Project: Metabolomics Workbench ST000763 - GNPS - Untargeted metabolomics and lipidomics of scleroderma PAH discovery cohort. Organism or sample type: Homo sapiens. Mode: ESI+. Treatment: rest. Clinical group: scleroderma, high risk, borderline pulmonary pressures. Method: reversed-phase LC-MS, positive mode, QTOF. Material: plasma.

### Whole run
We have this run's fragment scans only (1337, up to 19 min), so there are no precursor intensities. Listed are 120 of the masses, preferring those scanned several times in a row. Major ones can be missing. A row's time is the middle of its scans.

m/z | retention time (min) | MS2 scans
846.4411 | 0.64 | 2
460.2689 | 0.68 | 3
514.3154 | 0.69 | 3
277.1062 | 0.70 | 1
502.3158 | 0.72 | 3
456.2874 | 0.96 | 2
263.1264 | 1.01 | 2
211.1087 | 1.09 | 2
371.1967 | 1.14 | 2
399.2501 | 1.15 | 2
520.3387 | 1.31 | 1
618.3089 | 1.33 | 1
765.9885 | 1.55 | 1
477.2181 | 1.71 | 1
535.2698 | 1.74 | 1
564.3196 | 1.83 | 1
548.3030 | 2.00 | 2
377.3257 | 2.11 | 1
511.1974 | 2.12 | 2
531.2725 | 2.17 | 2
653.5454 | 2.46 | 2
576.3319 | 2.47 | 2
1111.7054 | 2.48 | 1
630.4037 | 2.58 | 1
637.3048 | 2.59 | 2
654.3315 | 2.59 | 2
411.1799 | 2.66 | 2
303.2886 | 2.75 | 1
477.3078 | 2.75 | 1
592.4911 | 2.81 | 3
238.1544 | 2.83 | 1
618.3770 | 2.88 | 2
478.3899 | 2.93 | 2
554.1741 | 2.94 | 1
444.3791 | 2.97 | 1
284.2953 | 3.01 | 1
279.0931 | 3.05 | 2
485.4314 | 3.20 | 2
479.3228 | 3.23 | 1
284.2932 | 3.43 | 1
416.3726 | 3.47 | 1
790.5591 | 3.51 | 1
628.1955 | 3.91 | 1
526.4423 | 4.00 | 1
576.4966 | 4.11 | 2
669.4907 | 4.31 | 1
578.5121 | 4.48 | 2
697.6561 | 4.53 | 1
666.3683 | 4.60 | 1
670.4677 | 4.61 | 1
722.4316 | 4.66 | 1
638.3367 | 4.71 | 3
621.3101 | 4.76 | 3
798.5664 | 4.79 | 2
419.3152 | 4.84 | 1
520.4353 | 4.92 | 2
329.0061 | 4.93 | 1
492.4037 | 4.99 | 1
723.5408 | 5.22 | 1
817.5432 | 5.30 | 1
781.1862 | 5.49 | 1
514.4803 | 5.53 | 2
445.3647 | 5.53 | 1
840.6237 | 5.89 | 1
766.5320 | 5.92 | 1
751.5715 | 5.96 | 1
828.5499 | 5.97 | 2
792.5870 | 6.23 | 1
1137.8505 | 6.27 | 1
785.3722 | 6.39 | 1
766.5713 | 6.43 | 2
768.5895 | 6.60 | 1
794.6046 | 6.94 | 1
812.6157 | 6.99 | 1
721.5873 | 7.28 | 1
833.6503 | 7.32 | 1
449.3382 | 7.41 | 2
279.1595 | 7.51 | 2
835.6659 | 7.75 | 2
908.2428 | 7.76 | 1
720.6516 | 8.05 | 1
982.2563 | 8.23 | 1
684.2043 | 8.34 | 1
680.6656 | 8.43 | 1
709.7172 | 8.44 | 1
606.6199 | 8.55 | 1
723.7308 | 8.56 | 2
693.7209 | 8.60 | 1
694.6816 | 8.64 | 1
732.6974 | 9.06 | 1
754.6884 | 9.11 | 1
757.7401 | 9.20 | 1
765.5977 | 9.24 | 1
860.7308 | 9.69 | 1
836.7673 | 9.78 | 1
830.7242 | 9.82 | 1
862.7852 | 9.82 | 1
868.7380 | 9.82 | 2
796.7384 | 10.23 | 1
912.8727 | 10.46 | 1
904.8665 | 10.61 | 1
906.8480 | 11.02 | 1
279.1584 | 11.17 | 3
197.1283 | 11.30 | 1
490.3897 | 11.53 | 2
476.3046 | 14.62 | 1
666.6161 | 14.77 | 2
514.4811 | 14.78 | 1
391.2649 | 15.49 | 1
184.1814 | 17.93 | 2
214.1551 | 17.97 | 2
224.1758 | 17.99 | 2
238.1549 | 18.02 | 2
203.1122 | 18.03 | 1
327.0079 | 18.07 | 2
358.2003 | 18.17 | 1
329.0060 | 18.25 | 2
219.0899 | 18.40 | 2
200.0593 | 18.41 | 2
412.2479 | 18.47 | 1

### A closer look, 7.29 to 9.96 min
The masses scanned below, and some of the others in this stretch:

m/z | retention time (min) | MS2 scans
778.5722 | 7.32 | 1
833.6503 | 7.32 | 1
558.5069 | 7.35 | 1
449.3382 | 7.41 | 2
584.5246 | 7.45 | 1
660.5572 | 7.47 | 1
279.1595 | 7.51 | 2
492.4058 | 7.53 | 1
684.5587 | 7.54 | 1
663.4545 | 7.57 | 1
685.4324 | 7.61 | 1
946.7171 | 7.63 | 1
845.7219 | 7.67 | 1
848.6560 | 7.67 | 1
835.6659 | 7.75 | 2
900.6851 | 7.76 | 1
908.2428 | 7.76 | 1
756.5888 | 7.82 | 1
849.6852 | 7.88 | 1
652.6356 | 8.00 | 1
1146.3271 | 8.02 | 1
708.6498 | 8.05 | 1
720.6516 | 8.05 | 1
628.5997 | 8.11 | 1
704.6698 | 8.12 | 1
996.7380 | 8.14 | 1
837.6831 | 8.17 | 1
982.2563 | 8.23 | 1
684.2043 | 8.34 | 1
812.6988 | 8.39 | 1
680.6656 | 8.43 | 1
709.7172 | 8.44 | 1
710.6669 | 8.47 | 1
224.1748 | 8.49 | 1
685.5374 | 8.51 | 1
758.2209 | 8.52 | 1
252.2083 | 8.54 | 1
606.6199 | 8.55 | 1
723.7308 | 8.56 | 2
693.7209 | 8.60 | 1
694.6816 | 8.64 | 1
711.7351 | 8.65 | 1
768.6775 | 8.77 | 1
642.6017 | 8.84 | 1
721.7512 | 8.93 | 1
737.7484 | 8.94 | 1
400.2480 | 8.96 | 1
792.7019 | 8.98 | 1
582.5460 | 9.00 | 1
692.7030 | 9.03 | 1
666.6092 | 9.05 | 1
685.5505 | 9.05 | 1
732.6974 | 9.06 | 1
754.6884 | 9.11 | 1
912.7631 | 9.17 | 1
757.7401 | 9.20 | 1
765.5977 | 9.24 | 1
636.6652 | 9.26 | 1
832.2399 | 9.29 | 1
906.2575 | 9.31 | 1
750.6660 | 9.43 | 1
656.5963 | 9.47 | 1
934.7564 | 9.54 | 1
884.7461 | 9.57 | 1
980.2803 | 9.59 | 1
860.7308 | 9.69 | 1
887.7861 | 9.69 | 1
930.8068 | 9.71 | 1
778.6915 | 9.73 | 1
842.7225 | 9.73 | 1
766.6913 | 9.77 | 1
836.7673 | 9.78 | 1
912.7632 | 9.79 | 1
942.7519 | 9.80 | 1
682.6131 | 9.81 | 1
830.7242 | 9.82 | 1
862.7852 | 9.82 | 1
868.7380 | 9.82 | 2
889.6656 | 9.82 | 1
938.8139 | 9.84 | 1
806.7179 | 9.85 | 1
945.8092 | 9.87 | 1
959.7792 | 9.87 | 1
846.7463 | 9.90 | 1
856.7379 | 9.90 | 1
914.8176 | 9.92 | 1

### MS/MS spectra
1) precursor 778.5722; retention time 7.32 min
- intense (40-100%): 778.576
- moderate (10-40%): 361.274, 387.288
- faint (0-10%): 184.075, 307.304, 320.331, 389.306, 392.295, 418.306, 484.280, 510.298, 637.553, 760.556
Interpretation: The ion is C45H81NO7P+. Class: Glycerophospholipids.
Peak assignments: 361.274: C23H37O3+; 387.288: C25H39O3+; 389.306: C25H41O3+; 418.306: C22H45NO4P+; 484.280: C25H43NO6P+; 510.298: C27H45NO6P+; 778.576: precursor

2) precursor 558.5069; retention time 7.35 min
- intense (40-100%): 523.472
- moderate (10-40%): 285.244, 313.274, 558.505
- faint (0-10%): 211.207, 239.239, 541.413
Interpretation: Tentative composition C33H68NO5+.
Peak assignments: 285.244: C17H33O3+; 313.274: C19H37O3+; 523.472: C33H63O4+ (H2O + NH3 lost); 558.505: precursor

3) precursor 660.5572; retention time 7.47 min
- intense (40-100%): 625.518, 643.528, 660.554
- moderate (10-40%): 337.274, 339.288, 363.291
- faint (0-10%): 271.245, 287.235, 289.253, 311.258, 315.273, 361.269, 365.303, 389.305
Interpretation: Fragments are those of a diacylglycerol. Mass fits DG 18:2_20:3, C41H70O5, as [M+NH4]+.
Peak assignments: 289.253: C20H33O+; 311.258: C19H35O3+; 337.274: C21H37O3+; 363.291: C23H39O3+; 389.305: C25H41O3+; 625.518: C41H69O4+ (H2O + NH3 lost); 643.528: C41H71O5+ (NH3 lost); 660.554: precursor

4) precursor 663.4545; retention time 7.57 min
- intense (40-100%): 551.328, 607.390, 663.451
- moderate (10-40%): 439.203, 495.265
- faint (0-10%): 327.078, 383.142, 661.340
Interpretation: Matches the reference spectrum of Tris(2,4-di-tert-butylphenyl)phosphate. Formula C42H63O4P, ion [M+H]+, structure CC(C)(C)c1ccc(OP(=O)(Oc2ccc(C(C)(C)C)cc2C(C)(C)C)Oc2ccc(C(C)(C)C)cc2C(C)(C)C)c(C(C)(C)C)c1. (Organic phosphoric acids and derivatives).
Peak assignments: 383.142: C22H24O4P+; 439.203: C26H32O4P+; 495.265: C30H40O4P+ (C12H24 lost); 551.328: C34H48O4P+ (C8H16 lost); 607.390: C38H56O4P+ (C4H8 lost); 663.451: precursor

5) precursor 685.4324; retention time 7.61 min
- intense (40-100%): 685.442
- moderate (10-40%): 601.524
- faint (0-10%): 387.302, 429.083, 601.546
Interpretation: Comes out with scan 4, and the two masses fit one molecule, C42H63O4P, as [M+H]+ there and [M+Na]+ here. So this ion is probably C42H63NaO4P+.

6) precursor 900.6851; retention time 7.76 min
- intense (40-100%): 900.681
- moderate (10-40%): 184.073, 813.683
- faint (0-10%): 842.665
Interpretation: Tentative composition C54H95NO7P+.

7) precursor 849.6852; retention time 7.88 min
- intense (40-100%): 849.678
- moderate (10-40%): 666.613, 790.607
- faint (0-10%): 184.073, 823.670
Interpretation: Lipid SM 43:2;O2 (C48H95N2O6P, [M+Na]+); chains and positions are not fixed.
Peak assignments: 790.607: C45H86NNaO6P+ (C3H9N lost); 849.678: precursor

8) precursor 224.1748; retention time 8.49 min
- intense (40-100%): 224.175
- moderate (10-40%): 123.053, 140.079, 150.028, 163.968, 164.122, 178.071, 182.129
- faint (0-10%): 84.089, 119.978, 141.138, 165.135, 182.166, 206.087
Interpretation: Mass differences fit C3H6 to 182.129. By mass alone: 141.138 C8H17N2+.

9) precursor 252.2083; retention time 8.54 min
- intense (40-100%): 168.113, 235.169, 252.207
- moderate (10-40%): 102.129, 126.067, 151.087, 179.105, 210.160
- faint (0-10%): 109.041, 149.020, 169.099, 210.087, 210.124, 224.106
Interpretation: By mass alone: 102.129 C6H16N+.

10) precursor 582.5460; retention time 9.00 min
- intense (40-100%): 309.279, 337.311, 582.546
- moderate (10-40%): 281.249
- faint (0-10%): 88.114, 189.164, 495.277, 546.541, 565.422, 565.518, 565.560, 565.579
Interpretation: C36H72NO4+; most likely C36H68O4 as [M+NH4]+. No structure assigned.
Peak assignments: 281.249: C18H33O2+; 309.279: C20H37O2+; 337.311: C22H41O2+; 565.518: C36H69O4+ (NH3 lost); 582.546: precursor

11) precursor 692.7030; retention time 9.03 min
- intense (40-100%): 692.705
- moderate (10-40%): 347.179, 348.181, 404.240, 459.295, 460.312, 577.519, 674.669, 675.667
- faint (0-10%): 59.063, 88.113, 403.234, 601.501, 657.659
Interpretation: By mass alone: 88.113 C5H14N+.

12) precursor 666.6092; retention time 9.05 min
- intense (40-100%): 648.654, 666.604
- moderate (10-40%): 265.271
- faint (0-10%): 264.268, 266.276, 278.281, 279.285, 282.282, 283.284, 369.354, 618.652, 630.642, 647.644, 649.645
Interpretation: Tentative composition C45H78NO2+. What was isolated is the M+2 isotope of that ion.

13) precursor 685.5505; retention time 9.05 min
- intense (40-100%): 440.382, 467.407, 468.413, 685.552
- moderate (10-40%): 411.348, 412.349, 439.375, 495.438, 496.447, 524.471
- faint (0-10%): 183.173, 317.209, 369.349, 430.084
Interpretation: The ion is C45H74NaO3+. Another ion of the same compound would help confirm this.

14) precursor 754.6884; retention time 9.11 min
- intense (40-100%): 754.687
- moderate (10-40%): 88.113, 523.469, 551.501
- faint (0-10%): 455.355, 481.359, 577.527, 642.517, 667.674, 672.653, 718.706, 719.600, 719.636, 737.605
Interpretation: By mass alone: 88.113 C5H14N+.

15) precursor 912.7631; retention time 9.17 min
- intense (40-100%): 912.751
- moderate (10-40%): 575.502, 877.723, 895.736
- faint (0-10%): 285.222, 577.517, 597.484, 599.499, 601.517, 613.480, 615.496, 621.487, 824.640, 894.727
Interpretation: The ion is C57H102NO7+.

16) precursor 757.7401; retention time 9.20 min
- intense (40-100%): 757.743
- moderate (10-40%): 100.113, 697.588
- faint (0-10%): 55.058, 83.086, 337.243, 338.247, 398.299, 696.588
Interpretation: By mass alone: 100.113 C6H14N+, 83.086 C6H11+.

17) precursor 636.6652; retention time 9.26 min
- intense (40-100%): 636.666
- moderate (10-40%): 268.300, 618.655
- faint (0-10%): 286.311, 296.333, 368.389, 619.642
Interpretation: Tentatively N-[(2S,3R)-3-hydroxyoctadecan-2-yl]tetracosanamide, CCCCCCCCCCCCCCCCCCCCCCCC(=O)NC(C)C(O)CCCCCCCCCCCCCCC or a related isomer (C42H85NO2, [M+H]+).
Peak assignments: 268.300: C18H38N+; 286.311: C18H40NO+; 368.389: C24H50NO+; 618.655: C42H84NO+ (H2O lost); 636.666: precursor

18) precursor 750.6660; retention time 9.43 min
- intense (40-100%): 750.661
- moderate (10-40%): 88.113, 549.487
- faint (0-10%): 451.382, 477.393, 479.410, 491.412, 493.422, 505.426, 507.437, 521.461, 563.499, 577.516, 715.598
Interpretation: Tentative composition C46H88NO6+. This scan alone may not settle the call.
Peak assignments: 451.382: C28H51O4+; 477.393: C30H53O4+; 479.410: C30H55O4+; 505.426: C32H57O4+; 521.461: C33H61O4+; 549.487: C35H65O4+; 577.516: C37H69O4+ (C9H19NO2 lost); 750.661: precursor

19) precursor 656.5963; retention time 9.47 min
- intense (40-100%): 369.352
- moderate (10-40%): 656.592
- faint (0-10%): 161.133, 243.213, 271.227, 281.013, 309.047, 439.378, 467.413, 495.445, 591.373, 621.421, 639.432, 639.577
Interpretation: C43H78NO3+; most likely C43H74O3 as [M+NH4]+. No structure assigned. Class: Steroids and steroid derivatives.
Peak assignments: 271.227: C16H31O3+; 369.352: C27H45+; 639.577: C43H75O3+ (NH3 lost); 656.592: precursor

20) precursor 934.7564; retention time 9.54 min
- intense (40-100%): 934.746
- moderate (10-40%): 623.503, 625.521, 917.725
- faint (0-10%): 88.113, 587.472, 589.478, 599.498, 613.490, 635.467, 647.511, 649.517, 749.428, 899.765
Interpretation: C59H100NO7+; most likely C59H96O7 as [M+NH4]+. No structure assigned. Class: Glycerolipids.
Peak assignments: 623.503: C41H67O4+; 625.521: C41H69O4+; 635.467: C41H63O5+; 649.517: C43H69O4+; 917.725: C59H97O7+ (NH3 lost); 934.746: precursor

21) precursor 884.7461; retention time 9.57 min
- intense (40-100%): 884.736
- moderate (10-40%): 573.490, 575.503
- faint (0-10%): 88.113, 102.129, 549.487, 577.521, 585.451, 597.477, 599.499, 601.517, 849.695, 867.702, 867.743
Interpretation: By mass alone: 102.129 C6H16N+, 88.113 C5H14N+.

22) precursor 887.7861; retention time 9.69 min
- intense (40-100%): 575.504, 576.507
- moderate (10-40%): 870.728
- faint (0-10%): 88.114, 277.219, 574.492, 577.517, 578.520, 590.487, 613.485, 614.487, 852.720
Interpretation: The ion is C56H104NO6+. What was isolated is the M+1 isotope of that ion.

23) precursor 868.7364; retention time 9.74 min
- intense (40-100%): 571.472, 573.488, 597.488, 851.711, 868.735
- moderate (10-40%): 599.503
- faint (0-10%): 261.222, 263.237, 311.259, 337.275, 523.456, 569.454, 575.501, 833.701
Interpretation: [M+NH4]+ of TG 52:6, C55H94O6 (rule-based lipid annotation).
Peak assignments: 261.222: C18H29O+; 337.275: C21H37O3+; 571.472: C37H63O4+; 573.488: C37H65O4+; 597.488: C39H65O4+; 599.503: C39H67O4+; 833.701: C55H93O5+ (H2O + NH3 lost); 851.711: C55H95O6+ (NH3 lost); 868.735: precursor

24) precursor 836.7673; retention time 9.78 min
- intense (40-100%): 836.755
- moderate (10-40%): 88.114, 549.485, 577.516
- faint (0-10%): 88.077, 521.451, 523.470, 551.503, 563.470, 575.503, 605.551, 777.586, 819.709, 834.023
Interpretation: The ion is C52H102NO6+. Class: Glycerolipids.
Peak assignments: 523.470: C33H63O4+; 549.485: C35H65O4+; 551.503: C35H67O4+; 577.516: C37H69O4+; 605.551: C39H73O4+

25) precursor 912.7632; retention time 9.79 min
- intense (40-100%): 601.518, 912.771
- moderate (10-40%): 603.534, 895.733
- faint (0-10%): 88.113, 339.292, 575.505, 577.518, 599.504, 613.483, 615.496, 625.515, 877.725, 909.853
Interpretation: Tentative composition C57H102NO7+.
Peak assignments: 575.505: C37H67O4+; 577.518: C37H69O4+; 601.518: C39H69O4+; 603.534: C39H71O4+; 613.483: C39H65O5+; 877.725: C57H97O6+ (H2O + NH3 lost); 912.771: precursor

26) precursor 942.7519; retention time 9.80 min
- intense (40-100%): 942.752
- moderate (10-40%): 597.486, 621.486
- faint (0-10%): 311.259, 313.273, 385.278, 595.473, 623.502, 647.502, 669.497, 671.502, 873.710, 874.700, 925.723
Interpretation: The ion is C61H100NO6+. Class: Glycerolipids.
Peak assignments: 311.259: C19H35O3+; 313.273: C19H37O3+; 595.473: C39H63O4+; 597.486: C39H65O4+; 621.486: C41H65O4+; 623.502: C41H67O4+; 647.502: C43H67O4+; 671.502: C45H67O4+; 874.700: C56H92NO6+ (C5H8 lost); 942.752: precursor

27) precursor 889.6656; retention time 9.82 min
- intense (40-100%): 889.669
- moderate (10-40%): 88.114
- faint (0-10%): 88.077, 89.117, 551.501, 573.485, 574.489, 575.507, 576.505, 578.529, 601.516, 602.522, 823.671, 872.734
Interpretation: Elutes with scan 23, and together they fit one molecule, C55H94O6, as [M+NH4]+ there and [M+K]+ here. The ion is then C55H94KO6+.

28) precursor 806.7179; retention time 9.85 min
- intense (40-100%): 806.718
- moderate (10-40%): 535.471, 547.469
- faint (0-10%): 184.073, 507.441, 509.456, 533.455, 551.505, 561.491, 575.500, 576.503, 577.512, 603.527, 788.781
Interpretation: Level 4: C50H96NO6+.
Peak assignments: 507.441: C32H59O4+; 509.456: C32H61O4+; 533.455: C34H61O4+; 535.471: C34H63O4+; 551.505: C35H67O4+; 561.491: C36H65O4+; 577.512: C36H67NO4+•; 603.527: C38H69NO4+•; 806.718: precursor

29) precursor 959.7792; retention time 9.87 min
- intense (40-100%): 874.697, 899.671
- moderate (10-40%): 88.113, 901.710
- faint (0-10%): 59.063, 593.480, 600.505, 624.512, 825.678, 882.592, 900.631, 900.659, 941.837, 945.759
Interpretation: The ion is C61H103N2O6+. Another ion of the same compound would help confirm this.
Peak assignments: 88.113: C5H14N+; 593.480: C36H65O6+; 874.697: C56H92NO6+ (C5H11N lost); 901.710: C57H93N2O6+ (C4H10 lost)

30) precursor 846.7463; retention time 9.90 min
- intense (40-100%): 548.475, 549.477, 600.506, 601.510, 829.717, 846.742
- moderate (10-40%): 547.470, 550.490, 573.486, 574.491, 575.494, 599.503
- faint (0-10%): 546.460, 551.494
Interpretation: Tentative composition C53H98NO6+. What was isolated is the M+2 isotope of that ion.

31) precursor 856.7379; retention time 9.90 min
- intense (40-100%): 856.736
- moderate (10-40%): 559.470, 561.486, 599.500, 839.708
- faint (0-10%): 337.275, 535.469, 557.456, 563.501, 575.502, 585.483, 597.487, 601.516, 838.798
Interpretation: The ion is C54H98NO6+. Class: Glycerolipids.
Peak assignments: 337.275: C21H37O3+; 557.456: C36H61O4+; 559.470: C36H63O4+; 561.486: C36H65O4+; 563.501: C36H67O4+; 575.502: C37H67O4+; 597.487: C39H65O4+; 856.736: precursor

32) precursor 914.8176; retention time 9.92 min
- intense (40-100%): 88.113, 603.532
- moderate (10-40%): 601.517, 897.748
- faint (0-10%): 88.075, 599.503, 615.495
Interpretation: The ion is C58H108NO6+. Class: Glycerolipids.
Peak assignments: 601.517: C39H69O4+; 603.532: C39H71O4+

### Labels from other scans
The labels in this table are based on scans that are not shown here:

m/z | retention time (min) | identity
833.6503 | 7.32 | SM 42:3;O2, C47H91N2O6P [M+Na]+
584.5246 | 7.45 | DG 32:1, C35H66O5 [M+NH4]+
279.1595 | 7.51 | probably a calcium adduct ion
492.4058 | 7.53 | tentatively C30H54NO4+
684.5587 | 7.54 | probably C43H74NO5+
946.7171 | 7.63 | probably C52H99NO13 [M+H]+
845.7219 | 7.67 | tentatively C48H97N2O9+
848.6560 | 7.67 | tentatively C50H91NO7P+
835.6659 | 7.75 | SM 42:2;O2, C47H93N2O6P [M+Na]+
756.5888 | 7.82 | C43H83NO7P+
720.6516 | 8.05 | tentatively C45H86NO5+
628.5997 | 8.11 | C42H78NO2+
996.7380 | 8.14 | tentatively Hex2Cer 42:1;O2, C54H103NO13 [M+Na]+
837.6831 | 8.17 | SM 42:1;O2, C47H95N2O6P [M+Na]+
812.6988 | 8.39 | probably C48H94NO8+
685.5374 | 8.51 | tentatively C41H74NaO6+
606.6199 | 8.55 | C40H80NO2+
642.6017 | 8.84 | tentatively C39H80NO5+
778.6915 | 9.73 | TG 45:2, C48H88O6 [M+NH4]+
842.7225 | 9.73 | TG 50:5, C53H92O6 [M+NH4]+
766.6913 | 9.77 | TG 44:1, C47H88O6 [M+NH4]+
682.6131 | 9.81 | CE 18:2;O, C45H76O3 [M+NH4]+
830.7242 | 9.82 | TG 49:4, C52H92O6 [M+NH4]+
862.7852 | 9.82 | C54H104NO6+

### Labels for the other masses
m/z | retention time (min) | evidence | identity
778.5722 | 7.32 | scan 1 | C45H81NO7P+
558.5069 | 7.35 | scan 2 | tentatively C33H68NO5+
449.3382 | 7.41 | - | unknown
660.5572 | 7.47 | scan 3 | DG 18:2_20:3, C41H70O5 [M+NH4]+
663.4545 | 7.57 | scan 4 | putatively Tris(2,4-di-tert-butylphenyl)phosphate, C42H63O4P [M+H]+, usually a lab contaminant
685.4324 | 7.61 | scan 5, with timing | probably [M+Na]+ of the molecule that gives 663.4545 (putatively Tris(2,4-di-tert-butylphenyl)phosphate), usually a lab contaminant
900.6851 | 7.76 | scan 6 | tentatively C54H95NO7P+
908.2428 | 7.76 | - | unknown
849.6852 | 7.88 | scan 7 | SM 43:2;O2, C48H95N2O6P [M+Na]+
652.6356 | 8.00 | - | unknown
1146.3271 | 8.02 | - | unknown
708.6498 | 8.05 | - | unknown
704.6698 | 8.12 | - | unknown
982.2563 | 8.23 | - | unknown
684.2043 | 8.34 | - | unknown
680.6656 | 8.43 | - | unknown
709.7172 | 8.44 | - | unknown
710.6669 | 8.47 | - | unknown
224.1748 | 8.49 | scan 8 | unknown
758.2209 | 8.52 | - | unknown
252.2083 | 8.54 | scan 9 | unknown
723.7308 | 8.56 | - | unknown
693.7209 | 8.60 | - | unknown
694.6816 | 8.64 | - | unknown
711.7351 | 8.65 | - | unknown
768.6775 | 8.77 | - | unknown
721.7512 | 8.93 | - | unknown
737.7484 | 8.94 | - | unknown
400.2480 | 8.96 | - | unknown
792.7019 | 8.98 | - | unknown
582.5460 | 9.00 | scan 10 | probably C36H68O4 [M+NH4]+
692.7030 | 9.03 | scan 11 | unknown
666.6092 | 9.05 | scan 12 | perhaps an isotope peak of C45H78NO2+
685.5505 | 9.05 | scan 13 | probably C45H74NaO3+
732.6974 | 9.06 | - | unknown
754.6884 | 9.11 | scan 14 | unknown
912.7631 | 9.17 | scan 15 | probably C57H102NO7+
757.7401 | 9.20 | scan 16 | unknown
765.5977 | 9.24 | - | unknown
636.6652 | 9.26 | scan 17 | tentatively N-[(2S,3R)-3-hydroxyoctadecan-2-yl]tetracosanamide or an isomer, C42H85NO2 [M+H]+
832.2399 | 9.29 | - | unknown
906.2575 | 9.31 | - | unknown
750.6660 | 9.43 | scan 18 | tentatively C46H88NO6+
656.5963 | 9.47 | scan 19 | probably C43H74O3 [M+NH4]+
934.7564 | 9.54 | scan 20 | probably C59H96O7 [M+NH4]+
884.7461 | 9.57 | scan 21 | unknown
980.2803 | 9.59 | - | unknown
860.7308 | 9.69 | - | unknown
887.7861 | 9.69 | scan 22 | perhaps an isotope peak of C56H104NO6+
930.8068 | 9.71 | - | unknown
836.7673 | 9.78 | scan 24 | C52H102NO6+
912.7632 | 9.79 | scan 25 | tentatively C57H102NO7+
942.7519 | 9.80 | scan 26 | C61H100NO6+
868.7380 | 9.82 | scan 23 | TG 52:6, C55H94O6 [M+NH4]+
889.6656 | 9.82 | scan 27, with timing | probably [M+K]+ of the molecule that gives 868.7380 (TG 52:6)
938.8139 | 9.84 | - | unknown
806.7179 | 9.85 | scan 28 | C50H96NO6+
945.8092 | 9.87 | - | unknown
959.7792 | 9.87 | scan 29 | probably C61H103N2O6+
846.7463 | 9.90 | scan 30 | perhaps an isotope peak of C53H98NO6+
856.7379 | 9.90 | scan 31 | C54H98NO6+
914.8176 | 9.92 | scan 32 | C58H108NO6+

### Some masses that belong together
- At 7.57 min, 2 masses probably come from one molecule, putatively Tris(2,4-di-tert-butylphenyl)phosphate (C42H63O4P), usually a lab contaminant: 663.4545 [M+H]+ and 685.4324 [M+Na]+.
- At 9.82 min, 2 masses probably come from one molecule, TG 52:6 (C55H94O6): 868.7380 [M+NH4]+ and 889.6656 [M+K]+.